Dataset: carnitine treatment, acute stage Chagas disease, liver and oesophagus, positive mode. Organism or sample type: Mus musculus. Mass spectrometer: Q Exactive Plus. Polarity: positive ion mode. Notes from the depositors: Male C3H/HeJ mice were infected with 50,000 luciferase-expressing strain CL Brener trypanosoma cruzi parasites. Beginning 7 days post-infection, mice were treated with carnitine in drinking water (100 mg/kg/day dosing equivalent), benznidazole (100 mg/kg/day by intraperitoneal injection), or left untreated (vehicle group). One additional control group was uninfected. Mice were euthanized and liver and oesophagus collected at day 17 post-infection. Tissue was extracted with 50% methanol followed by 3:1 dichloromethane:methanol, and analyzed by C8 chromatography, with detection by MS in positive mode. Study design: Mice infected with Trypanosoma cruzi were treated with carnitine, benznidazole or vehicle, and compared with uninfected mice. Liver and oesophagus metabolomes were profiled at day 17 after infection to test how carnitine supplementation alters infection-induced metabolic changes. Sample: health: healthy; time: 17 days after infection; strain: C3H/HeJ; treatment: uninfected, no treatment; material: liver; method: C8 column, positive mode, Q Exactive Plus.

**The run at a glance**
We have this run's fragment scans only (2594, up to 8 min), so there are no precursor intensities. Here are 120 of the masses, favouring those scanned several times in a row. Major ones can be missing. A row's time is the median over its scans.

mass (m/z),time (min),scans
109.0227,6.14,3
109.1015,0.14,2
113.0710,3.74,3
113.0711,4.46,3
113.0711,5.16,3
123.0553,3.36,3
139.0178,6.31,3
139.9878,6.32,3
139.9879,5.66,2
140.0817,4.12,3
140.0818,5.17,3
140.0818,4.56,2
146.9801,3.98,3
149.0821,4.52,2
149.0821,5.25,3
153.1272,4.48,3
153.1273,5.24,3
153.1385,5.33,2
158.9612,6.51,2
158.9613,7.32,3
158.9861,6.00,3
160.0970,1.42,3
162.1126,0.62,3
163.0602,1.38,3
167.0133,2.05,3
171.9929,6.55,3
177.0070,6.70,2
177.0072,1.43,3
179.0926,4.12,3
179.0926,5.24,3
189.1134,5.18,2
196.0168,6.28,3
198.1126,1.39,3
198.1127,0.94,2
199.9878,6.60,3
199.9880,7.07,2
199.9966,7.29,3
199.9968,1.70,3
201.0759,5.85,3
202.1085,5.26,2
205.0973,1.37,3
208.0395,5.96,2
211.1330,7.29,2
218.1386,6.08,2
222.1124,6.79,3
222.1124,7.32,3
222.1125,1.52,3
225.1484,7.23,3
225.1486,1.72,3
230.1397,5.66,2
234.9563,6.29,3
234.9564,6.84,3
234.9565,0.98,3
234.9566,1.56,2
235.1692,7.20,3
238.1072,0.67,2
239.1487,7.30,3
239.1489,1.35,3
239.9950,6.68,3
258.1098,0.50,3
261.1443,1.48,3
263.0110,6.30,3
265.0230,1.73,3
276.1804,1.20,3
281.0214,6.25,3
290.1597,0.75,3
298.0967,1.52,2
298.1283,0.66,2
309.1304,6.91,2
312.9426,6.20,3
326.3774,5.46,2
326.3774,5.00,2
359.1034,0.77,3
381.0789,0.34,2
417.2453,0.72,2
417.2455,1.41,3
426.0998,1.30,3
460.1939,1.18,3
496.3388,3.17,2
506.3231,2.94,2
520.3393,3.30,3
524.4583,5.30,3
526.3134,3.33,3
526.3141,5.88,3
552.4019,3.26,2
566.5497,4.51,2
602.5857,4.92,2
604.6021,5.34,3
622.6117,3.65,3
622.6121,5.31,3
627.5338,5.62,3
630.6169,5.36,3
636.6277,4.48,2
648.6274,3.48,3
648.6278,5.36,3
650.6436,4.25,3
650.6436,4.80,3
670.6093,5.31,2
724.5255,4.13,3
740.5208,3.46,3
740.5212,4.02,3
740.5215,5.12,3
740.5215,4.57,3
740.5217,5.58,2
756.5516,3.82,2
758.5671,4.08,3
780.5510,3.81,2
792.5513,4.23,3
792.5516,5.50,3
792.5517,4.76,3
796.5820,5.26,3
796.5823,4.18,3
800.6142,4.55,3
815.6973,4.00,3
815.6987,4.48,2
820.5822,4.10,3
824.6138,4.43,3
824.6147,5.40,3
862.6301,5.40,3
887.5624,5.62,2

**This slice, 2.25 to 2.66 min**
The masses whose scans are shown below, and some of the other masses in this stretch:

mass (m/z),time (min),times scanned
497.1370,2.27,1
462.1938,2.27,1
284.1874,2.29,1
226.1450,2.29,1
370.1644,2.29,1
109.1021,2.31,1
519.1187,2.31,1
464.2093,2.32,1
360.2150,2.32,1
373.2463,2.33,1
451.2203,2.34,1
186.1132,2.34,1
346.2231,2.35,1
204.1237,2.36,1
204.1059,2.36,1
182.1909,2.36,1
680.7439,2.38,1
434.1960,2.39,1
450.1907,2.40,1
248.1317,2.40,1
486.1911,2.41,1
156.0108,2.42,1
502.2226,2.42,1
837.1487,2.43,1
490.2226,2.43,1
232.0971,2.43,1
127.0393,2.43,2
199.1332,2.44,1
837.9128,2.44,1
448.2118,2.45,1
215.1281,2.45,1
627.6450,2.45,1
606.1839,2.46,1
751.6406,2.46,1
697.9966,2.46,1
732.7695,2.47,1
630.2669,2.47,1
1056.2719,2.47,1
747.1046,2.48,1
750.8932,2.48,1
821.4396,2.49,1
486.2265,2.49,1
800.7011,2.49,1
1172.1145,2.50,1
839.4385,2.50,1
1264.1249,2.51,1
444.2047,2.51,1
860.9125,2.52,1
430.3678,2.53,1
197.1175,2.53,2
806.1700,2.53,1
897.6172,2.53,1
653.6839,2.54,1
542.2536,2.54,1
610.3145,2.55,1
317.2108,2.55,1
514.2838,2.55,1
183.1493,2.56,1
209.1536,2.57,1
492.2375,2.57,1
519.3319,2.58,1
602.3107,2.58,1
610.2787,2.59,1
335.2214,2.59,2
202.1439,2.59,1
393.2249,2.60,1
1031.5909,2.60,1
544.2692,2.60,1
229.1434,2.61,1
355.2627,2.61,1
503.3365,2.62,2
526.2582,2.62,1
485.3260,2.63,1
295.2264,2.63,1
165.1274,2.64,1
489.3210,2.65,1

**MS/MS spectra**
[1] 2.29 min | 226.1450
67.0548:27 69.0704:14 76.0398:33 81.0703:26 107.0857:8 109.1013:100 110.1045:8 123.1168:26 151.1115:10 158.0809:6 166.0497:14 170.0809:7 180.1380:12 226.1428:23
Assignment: The ion is C12H20NO3+.
Peak assignments: 226.1428: C12H20NO3+ (precursor) | 180.1380: C11H18NO+ loss of CH2O2 | 170.0809: C8H12NO3+ loss of C4H8 | 158.0809: C7H12NO3+ loss of C5H8 | 151.1115: C10H15O+ loss of C2H5NO2 | 123.1168: C9H15+ | 109.1013: C8H13+ | 107.0857: C8H11+ | 81.0703: C6H9+ | 76.0398: C2H6NO2+ | 69.0704: C5H9+ | 67.0548: C5H7+

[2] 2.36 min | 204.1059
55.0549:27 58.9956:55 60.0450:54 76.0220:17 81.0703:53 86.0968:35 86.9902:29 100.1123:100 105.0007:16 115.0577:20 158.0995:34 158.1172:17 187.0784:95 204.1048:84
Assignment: Ion C9H18NO2S+, likely [M+H]+ of C9H17NO2S; structure open.
Peak assignments: 204.1048: C9H18NO2S+ (precursor) | 187.0784: C9H15O2S+ loss of NH3 | 158.1172: C8H16NO2+ loss of CH2S | 158.0995: C8H16NS+ loss of CH2O2 | 115.0577: C6H11S+ loss of C3H7NO2 | 105.0007: C3H5O2S+ loss of C6H13N | 100.1123: C6H14N+ | 86.9902: C3H3OS+ | 86.0968: C5H12N+ | 81.0703: C6H9+ | 76.0220: C2H6NS+ | 60.0450: C2H6NO+ | 58.9956: C2H3S+ | 55.0549: C4H7+
Possible structures for C9H17NO2S [M+H]+ (probability): 2-pentyl-1,3-thiazolidine-4-carboxylic acid, CCCCCC1NC(C(=O)O)CS1 0.37 | 2-pentan-2-yl-1,3-thiazolidine-4-carboxylic acid, CCCC(C)C1NC(C(=O)O)CS1 0.06 | CC(C)CCC1NC(C(=O)O)CS1 (in silico) 0.03 | not listed 0.54

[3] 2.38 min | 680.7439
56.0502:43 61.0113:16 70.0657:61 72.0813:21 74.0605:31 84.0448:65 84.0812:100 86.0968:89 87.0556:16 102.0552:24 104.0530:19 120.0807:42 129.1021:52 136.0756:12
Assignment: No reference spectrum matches. No formula scored well. Fragments with one fitting formula: 120.0807 C8H10N+, 102.0552 C4H8NO2+, 87.0556 C3H7N2O+, 86.0968 C5H12N+, 84.0812 C5H10N+, 84.0448 C4H6NO+, 74.0605 C3H8NO+, 72.0813 C4H10N+, 70.0657 C4H8N+, 56.0502 C3H6N+.

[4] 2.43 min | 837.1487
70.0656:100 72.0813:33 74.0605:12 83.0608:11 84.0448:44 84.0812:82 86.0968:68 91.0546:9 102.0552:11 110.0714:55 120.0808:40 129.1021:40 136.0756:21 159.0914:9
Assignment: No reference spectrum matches. No formula scored well. Fragments with one fitting formula: 159.0914 C10H11N2+, 120.0808 C8H10N+, 110.0714 C5H8N3+, 102.0552 C4H8NO2+, 91.0546 C7H7+, 86.0968 C5H12N+, 84.0812 C5H10N+, 84.0448 C4H6NO+, 83.0608 C4H7N2+, 74.0605 C3H8NO+, 72.0813 C4H10N+, 70.0656 C4H8N+.

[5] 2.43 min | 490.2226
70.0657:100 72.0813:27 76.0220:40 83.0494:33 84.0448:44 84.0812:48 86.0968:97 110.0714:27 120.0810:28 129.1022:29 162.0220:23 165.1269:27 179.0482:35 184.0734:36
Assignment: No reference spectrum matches. No formula scored well. Fragments with one fitting formula: 120.0810 C8H10N+, 110.0714 C5H8N3+, 86.0968 C5H12N+, 84.0812 C5H10N+, 84.0448 C4H6NO+, 83.0494 C5H7O+, 72.0813 C4H10N+, 70.0657 C4H8N+.

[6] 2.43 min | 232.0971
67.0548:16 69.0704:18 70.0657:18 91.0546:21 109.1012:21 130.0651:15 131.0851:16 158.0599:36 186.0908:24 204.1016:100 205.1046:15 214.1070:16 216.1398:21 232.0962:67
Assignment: Ion formula probably C13H14NO3+. The call may need more than this one scan.
Peak assignments: 232.0962: C13H14NO3+ (precursor) | 204.1016: C12H14NO2+ loss of CO | 186.0908: C12H12NO+ loss of CH2O2 | 158.0599: C10H8NO+ loss of C3H6O2 | 131.0851: C10H11+ | 130.0651: C9H8N+ | 91.0546: C7H7+ | 70.0657: C4H8N+ | 69.0704: C5H9+ | 67.0548: C5H7+

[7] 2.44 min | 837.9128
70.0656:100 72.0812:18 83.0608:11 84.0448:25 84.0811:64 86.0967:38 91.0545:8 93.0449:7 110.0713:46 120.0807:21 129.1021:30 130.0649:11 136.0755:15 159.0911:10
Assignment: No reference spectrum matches. No formula scored well. Fragments with one fitting formula: 159.0911 C10H11N2+, 130.0649 C9H8N+, 120.0807 C8H10N+, 110.0713 C5H8N3+, 93.0449 C5H5N2+, 91.0545 C7H7+, 86.0967 C5H12N+, 84.0811 C5H10N+, 84.0448 C4H6NO+, 83.0608 C4H7N2+, 72.0812 C4H10N+, 70.0656 C4H8N+.

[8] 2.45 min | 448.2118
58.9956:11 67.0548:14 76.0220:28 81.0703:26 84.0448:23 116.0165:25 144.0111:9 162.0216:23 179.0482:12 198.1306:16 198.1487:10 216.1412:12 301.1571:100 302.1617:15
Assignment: Ion C19H34N3O7S+, likely [M+H]+ of C19H33N3O7S; structure open.
Peak assignments: 301.1571: C14H25N2O3S+ | 216.1412: C11H22NOS+ | 198.1487: C11H20NO2+ | 198.1306: C11H20NS+ | 144.0111: C5H6NO2S+ | 116.0165: C4H6NOS+ | 84.0448: C4H6NO+ | 81.0703: C6H9+ | 76.0220: C2H6NS+ | 67.0548: C5H7+ | 58.9956: C2H3S+
Possible structures for C19H33N3O7S [M+H]+ (probability): CCCCCCC(CC=O)SCC(NC(=O)CCC(N)C(=O)O)C(=O)NCC(=O)O 0.42 | CCCCCCCC(C=O)SCC(NC(=O)CCC(N)C(=O)O)C(=O)NCC(=O)O (in silico) 0.04 | not listed 0.54

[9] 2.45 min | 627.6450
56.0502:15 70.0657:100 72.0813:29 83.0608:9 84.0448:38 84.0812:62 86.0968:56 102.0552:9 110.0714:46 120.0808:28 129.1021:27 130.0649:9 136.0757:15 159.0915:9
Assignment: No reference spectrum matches. No formula scored well. Fragments with one fitting formula: 159.0915 C10H11N2+, 130.0649 C9H8N+, 120.0808 C8H10N+, 110.0714 C5H8N3+, 102.0552 C4H8NO2+, 86.0968 C5H12N+, 84.0812 C5H10N+, 84.0448 C4H6NO+, 83.0608 C4H7N2+, 72.0813 C4H10N+, 70.0657 C4H8N+, 56.0502 C3H6N+.

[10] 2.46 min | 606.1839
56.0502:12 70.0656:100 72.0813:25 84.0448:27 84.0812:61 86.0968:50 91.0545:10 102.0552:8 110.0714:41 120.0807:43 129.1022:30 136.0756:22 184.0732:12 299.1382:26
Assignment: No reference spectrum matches. No formula scored well. Fragments with one fitting formula: 120.0807 C8H10N+, 110.0714 C5H8N3+, 102.0552 C4H8NO2+, 91.0545 C7H7+, 86.0968 C5H12N+, 84.0812 C5H10N+, 84.0448 C4H6NO+, 72.0813 C4H10N+, 70.0656 C4H8N+, 56.0502 C3H6N+.

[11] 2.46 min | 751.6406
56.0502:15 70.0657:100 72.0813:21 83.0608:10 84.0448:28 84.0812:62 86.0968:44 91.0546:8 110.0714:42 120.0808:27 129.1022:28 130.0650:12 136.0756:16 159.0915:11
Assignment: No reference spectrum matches. No formula scored well. Fragments with one fitting formula: 159.0915 C10H11N2+, 130.0650 C9H8N+, 120.0808 C8H10N+, 110.0714 C5H8N3+, 91.0546 C7H7+, 86.0968 C5H12N+, 84.0812 C5H10N+, 84.0448 C4H6NO+, 83.0608 C4H7N2+, 72.0813 C4H10N+, 70.0657 C4H8N+, 56.0502 C3H6N+.

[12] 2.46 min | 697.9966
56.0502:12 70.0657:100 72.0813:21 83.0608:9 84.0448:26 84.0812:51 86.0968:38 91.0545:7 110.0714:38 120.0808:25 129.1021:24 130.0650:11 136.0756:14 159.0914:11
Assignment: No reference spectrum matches. No formula scored well. Fragments with one fitting formula: 159.0914 C10H11N2+, 130.0650 C9H8N+, 120.0808 C8H10N+, 110.0714 C5H8N3+, 91.0545 C7H7+, 86.0968 C5H12N+, 84.0812 C5H10N+, 84.0448 C4H6NO+, 83.0608 C4H7N2+, 72.0813 C4H10N+, 70.0657 C4H8N+, 56.0502 C3H6N+.

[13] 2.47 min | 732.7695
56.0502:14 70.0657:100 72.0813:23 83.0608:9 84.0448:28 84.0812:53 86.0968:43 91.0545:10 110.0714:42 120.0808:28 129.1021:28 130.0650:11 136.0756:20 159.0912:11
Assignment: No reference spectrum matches. Candidate ion formulas, none certain: C48H98N3O+ 0.20. Fragments with one fitting formula: 159.0912 C10H11N2+, 130.0650 C9H8N+, 120.0808 C8H10N+, 110.0714 C5H8N3+, 91.0545 C7H7+, 86.0968 C5H12N+, 84.0812 C5H10N+, 84.0448 C4H6NO+, 83.0608 C4H7N2+, 72.0813 C4H10N+, 70.0657 C4H8N+, 56.0502 C3H6N+.

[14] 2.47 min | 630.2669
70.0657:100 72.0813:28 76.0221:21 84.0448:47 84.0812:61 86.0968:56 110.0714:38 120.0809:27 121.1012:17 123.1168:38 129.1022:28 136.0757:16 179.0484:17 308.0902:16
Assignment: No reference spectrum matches. No formula scored well. Fragments with one fitting formula: 123.1168 C9H15+, 121.1012 C9H13+, 120.0809 C8H10N+, 110.0714 C5H8N3+, 86.0968 C5H12N+, 84.0812 C5H10N+, 84.0448 C4H6NO+, 72.0813 C4H10N+, 70.0657 C4H8N+.

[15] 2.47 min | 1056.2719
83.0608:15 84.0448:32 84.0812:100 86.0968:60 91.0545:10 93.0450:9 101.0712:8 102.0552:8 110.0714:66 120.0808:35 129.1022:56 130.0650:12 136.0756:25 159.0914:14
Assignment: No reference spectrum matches. No formula scored well. Fragments with one fitting formula: 159.0914 C10H11N2+, 130.0650 C9H8N+, 120.0808 C8H10N+, 110.0714 C5H8N3+, 102.0552 C4H8NO2+, 101.0712 C4H9N2O+, 93.0450 C5H5N2+, 91.0545 C7H7+, 86.0968 C5H12N+, 84.0812 C5H10N+, 84.0448 C4H6NO+, 83.0608 C4H7N2+.

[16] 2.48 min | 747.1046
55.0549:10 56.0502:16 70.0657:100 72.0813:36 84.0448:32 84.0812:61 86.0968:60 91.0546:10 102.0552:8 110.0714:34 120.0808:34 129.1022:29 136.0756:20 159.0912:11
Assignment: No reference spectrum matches. No formula scored well. Fragments with one fitting formula: 159.0912 C10H11N2+, 120.0808 C8H10N+, 110.0714 C5H8N3+, 102.0552 C4H8NO2+, 91.0546 C7H7+, 86.0968 C5H12N+, 84.0812 C5H10N+, 84.0448 C4H6NO+, 72.0813 C4H10N+, 70.0657 C4H8N+, 56.0502 C3H6N+, 55.0549 C4H7+.

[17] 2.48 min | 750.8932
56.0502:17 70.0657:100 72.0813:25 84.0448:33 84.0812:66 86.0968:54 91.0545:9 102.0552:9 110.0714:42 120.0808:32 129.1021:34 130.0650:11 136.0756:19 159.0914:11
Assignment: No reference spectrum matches. No formula scored well. Fragments with one fitting formula: 159.0914 C10H11N2+, 130.0650 C9H8N+, 120.0808 C8H10N+, 110.0714 C5H8N3+, 102.0552 C4H8NO2+, 91.0545 C7H7+, 86.0968 C5H12N+, 84.0812 C5H10N+, 84.0448 C4H6NO+, 72.0813 C4H10N+, 70.0657 C4H8N+, 56.0502 C3H6N+.

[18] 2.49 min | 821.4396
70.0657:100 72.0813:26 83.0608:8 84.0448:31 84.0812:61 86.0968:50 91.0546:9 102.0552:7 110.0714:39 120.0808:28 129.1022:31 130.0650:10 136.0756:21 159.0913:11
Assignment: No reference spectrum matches. No formula scored well. Fragments with one fitting formula: 159.0913 C10H11N2+, 130.0650 C9H8N+, 120.0808 C8H10N+, 110.0714 C5H8N3+, 102.0552 C4H8NO2+, 91.0546 C7H7+, 86.0968 C5H12N+, 84.0812 C5H10N+, 84.0448 C4H6NO+, 83.0608 C4H7N2+, 72.0813 C4H10N+, 70.0657 C4H8N+.

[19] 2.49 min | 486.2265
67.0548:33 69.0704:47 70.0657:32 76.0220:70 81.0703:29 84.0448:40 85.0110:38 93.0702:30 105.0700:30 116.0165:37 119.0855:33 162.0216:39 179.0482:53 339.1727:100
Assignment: Ion formula probably C22H36N3O7S+. This ion alone may not settle the call.
Peak assignments: 179.0482: C5H11N2O3S+ | 119.0855: C9H11+ | 116.0165: C4H6NOS+ | 105.0700: C8H9+ | 93.0702: C7H9+ | 85.0110: C4H5S+ | 84.0448: C4H6NO+ | 81.0703: C6H9+ | 76.0220: C2H6NS+ | 70.0657: C4H8N+ | 69.0704: C5H9+ | 67.0548: C5H7+

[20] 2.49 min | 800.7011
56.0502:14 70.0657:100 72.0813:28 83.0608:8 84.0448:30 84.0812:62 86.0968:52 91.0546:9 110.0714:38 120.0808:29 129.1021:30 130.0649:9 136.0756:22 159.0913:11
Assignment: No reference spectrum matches. No formula scored well. Fragments with one fitting formula: 159.0913 C10H11N2+, 130.0649 C9H8N+, 120.0808 C8H10N+, 110.0714 C5H8N3+, 91.0546 C7H7+, 86.0968 C5H12N+, 84.0812 C5H10N+, 84.0448 C4H6NO+, 83.0608 C4H7N2+, 72.0813 C4H10N+, 70.0657 C4H8N+, 56.0502 C3H6N+.

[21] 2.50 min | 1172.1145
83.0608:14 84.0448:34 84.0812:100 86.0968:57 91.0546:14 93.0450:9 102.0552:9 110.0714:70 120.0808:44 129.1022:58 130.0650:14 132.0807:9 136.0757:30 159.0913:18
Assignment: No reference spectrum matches. No formula scored well. Fragments with one fitting formula: 159.0913 C10H11N2+, 132.0807 C9H10N+, 130.0650 C9H8N+, 120.0808 C8H10N+, 110.0714 C5H8N3+, 102.0552 C4H8NO2+, 93.0450 C5H5N2+, 91.0546 C7H7+, 86.0968 C5H12N+, 84.0812 C5H10N+, 84.0448 C4H6NO+, 83.0608 C4H7N2+.

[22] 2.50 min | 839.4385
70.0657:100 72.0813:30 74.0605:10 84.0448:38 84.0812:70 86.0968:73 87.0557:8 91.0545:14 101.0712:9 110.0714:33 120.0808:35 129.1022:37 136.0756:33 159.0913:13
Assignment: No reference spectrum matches. No formula scored well. Fragments with one fitting formula: 159.0913 C10H11N2+, 120.0808 C8H10N+, 110.0714 C5H8N3+, 101.0712 C4H9N2O+, 91.0545 C7H7+, 87.0557 C3H7N2O+, 86.0968 C5H12N+, 84.0812 C5H10N+, 84.0448 C4H6NO+, 74.0605 C3H8NO+, 72.0813 C4H10N+, 70.0657 C4H8N+.

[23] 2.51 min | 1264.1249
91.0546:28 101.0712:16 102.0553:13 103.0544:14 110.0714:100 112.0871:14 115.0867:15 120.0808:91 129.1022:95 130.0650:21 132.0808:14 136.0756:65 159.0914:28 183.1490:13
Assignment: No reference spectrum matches. No formula scored well. Fragments with one fitting formula: 159.0914 C10H11N2+, 132.0808 C9H10N+, 130.0650 C9H8N+, 120.0808 C8H10N+, 115.0867 C5H11N2O+, 112.0871 C5H10N3+, 110.0714 C5H8N3+, 103.0544 C8H7+, 102.0553 C4H8NO2+, 101.0712 C4H9N2O+, 91.0546 C7H7+.

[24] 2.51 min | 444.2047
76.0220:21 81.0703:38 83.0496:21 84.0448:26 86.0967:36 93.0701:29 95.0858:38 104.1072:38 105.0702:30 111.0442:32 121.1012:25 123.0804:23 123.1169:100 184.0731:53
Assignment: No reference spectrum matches. Candidate ion formulas, none certain: C21H34NO7S+ 0.80. Assuming C21H34NO7S+: assigned ions: 123.1169 C9H15+, 123.0804 C8H11O+, 121.1012 C9H13+, 111.0442 C6H7O2+, 105.0702 C8H9+, 104.1072 C5H14NO+, 95.0858 C7H11+, 93.0701 C7H9+, 86.0967 C5H12N+, 84.0448 C4H6NO+, 83.0496 C5H7O+, 81.0703 C6H9+, 76.0220 C2H6NS+.

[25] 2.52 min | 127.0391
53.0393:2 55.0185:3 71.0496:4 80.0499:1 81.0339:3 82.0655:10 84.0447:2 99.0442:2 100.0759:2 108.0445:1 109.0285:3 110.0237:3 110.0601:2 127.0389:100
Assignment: Ion formula probably C6H7O3+.

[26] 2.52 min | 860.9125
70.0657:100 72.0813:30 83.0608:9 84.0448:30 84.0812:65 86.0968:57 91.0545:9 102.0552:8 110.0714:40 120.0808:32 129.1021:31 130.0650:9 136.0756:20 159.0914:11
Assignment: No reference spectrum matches. No formula scored well. Fragments with one fitting formula: 159.0914 C10H11N2+, 130.0650 C9H8N+, 120.0808 C8H10N+, 110.0714 C5H8N3+, 102.0552 C4H8NO2+, 91.0545 C7H7+, 86.0968 C5H12N+, 84.0812 C5H10N+, 84.0448 C4H6NO+, 83.0608 C4H7N2+, 72.0813 C4H10N+, 70.0657 C4H8N+.

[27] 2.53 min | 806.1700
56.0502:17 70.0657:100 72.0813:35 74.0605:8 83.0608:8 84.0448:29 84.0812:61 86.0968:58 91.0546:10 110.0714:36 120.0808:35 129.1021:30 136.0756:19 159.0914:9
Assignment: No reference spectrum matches. No formula scored well. Fragments with one fitting formula: 159.0914 C10H11N2+, 120.0808 C8H10N+, 110.0714 C5H8N3+, 91.0546 C7H7+, 86.0968 C5H12N+, 84.0812 C5H10N+, 84.0448 C4H6NO+, 83.0608 C4H7N2+, 74.0605 C3H8NO+, 72.0813 C4H10N+, 70.0657 C4H8N+, 56.0502 C3H6N+.

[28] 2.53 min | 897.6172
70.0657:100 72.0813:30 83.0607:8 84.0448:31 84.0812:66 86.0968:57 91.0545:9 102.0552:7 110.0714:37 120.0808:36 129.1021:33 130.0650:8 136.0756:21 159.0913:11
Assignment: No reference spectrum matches. No formula scored well. Fragments with one fitting formula: 159.0913 C10H11N2+, 130.0650 C9H8N+, 120.0808 C8H10N+, 110.0714 C5H8N3+, 102.0552 C4H8NO2+, 91.0545 C7H7+, 86.0968 C5H12N+, 84.0812 C5H10N+, 84.0448 C4H6NO+, 83.0607 C4H7N2+, 72.0813 C4H10N+, 70.0657 C4H8N+.

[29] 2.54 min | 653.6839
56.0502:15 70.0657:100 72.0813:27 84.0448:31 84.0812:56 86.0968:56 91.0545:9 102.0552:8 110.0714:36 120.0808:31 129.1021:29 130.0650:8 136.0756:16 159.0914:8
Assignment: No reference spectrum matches. No formula scored well. Fragments with one fitting formula: 159.0914 C10H11N2+, 130.0650 C9H8N+, 120.0808 C8H10N+, 110.0714 C5H8N3+, 102.0552 C4H8NO2+, 91.0545 C7H7+, 86.0968 C5H12N+, 84.0812 C5H10N+, 84.0448 C4H6NO+, 72.0813 C4H10N+, 70.0657 C4H8N+, 56.0502 C3H6N+.

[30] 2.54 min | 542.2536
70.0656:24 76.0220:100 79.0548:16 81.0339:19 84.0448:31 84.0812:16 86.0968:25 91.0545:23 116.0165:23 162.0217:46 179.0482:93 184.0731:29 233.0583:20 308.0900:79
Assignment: Ion C25H40N3O8S+, likely [M+H]+ of C25H39N3O8S; structure open. Class: Carboxylic acids and derivatives.
Peak assignments: 162.0217: C5H8NO3S+ | 116.0165: C4H6NOS+ | 91.0545: C7H7+ | 86.0968: C5H12N+ | 84.0812: C5H10N+ | 84.0448: C4H6NO+ | 81.0339: C5H5O+ | 79.0548: C6H7+ | 76.0220: C2H6NS+ | 70.0656: C4H8N+

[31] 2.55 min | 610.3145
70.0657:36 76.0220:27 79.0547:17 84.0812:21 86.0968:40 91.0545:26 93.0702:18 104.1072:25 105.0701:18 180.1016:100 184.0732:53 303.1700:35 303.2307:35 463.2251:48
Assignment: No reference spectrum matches. No formula scored well. Fragments with one fitting formula: 105.0701 C8H9+, 104.1072 C5H14NO+, 93.0702 C7H9+, 91.0545 C7H7+, 86.0968 C5H12N+, 84.0812 C5H10N+, 79.0547 C6H7+, 70.0657 C4H8N+.

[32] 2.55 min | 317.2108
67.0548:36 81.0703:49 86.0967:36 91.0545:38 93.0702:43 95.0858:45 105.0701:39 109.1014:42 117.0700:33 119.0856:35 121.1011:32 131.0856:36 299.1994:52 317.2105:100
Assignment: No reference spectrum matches. No formula scored well. Fragments with one fitting formula: 131.0856 C10H11+, 121.1011 C9H13+, 119.0856 C9H11+, 117.0700 C9H9+, 109.1014 C8H13+, 105.0701 C8H9+, 95.0858 C7H11+, 93.0702 C7H9+, 91.0545 C7H7+, 86.0967 C5H12N+, 81.0703 C6H9+, 67.0548 C5H7+.

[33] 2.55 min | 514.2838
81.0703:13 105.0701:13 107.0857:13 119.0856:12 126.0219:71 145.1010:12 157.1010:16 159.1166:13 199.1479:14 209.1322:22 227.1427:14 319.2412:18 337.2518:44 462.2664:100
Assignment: Ion formula probably C26H44NO7S+. Class: Steroids and steroid derivatives.
Peak assignments: 337.2518: C24H33O+ | 319.2412: C24H31+ | 227.1427: C16H19O+ | 209.1322: C16H17+ | 199.1479: C15H19+ | 159.1166: C12H15+ | 157.1010: C12H13+ | 145.1010: C11H13+ | 126.0219: C2H8NO3S+ | 119.0856: C9H11+ | 107.0857: C8H11+ | 105.0701: C8H9+ | 81.0703: C6H9+

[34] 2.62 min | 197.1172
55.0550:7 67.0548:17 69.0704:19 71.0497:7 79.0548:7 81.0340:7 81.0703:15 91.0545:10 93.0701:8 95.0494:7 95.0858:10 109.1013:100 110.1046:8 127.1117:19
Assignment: Level 3: related to the [M+H]+ ion of 6-[(2Z)-pent-2-en-1-yl]oxan-2-one, CCC=CCC1CCCC(=O)O1, with +CO (+27.9949 Da). 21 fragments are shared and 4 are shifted. Ion C11H17O3+, neutral C11H16O3. Treat the relationship as a lead only.
Peak assignments: 109.1013: C8H13+ loss of C3H4O3 | 95.0858: C7H11+ | 95.0494: C6H7O+ | 93.0701: C7H9+ | 91.0545: C7H7+ | 81.0703: C6H9+ | 79.0548: C6H7+ | 71.0497: C4H7O+ | 69.0704: C5H9+ | 67.0548: C5H7+ | 55.0550: C4H7+

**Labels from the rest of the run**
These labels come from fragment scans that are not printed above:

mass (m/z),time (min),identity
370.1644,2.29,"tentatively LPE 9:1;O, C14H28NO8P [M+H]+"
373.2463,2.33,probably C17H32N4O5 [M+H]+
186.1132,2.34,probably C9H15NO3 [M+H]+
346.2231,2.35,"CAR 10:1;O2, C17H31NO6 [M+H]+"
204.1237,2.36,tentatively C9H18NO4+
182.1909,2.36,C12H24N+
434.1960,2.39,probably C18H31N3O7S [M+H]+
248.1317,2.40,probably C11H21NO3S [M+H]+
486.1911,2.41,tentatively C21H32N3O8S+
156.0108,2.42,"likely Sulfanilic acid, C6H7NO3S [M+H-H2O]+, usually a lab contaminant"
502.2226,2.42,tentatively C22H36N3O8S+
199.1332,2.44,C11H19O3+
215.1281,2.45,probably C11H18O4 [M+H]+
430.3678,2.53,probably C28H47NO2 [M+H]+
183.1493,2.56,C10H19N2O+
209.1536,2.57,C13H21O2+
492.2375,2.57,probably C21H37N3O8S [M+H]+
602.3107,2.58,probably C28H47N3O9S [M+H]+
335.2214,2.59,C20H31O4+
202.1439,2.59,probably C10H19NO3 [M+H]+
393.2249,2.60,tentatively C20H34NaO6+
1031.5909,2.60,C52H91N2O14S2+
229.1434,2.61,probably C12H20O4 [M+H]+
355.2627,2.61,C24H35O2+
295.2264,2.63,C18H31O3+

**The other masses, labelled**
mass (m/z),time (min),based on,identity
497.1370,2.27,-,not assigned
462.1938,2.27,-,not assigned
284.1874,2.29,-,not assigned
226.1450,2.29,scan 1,C12H20NO3+
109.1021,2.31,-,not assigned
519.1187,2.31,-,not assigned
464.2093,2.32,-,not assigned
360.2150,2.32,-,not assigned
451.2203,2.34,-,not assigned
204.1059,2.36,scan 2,probably C9H17NO2S [M+H]+
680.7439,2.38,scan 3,not assigned
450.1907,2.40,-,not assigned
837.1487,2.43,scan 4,not assigned
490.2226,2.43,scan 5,not assigned
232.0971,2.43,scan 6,tentatively C13H14NO3+
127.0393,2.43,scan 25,tentatively C6H7O3+
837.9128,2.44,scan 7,not assigned
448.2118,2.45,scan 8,probably C19H33N3O7S [M+H]+
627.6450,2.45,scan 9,not assigned
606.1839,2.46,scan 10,not assigned
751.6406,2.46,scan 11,not assigned
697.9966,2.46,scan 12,not assigned
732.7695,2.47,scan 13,not assigned
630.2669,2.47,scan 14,not assigned
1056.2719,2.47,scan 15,not assigned
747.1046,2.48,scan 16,not assigned
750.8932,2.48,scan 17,not assigned
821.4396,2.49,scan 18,not assigned
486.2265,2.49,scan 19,tentatively C22H36N3O7S+
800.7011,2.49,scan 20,not assigned
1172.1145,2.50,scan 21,not assigned
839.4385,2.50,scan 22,not assigned
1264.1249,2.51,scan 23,not assigned
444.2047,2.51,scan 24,not assigned
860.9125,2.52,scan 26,not assigned
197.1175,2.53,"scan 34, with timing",probably [M+H-H2O]+ of the molecule that gives 215.1281 (C11H18O4)
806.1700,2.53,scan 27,not assigned
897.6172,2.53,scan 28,not assigned
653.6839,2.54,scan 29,not assigned
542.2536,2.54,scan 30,probably C25H39N3O8S [M+H]+
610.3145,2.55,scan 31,not assigned
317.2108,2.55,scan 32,not assigned
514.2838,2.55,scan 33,tentatively C26H44NO7S+
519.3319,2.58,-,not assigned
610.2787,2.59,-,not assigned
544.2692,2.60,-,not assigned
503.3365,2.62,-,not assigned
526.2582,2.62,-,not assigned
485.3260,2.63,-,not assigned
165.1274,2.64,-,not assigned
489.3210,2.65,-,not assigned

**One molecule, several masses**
- At 2.45 min, 2 masses probably come from one molecule, C11H18O4: 215.1281 [M+H]+ and 197.1175 [M+H-H2O]+.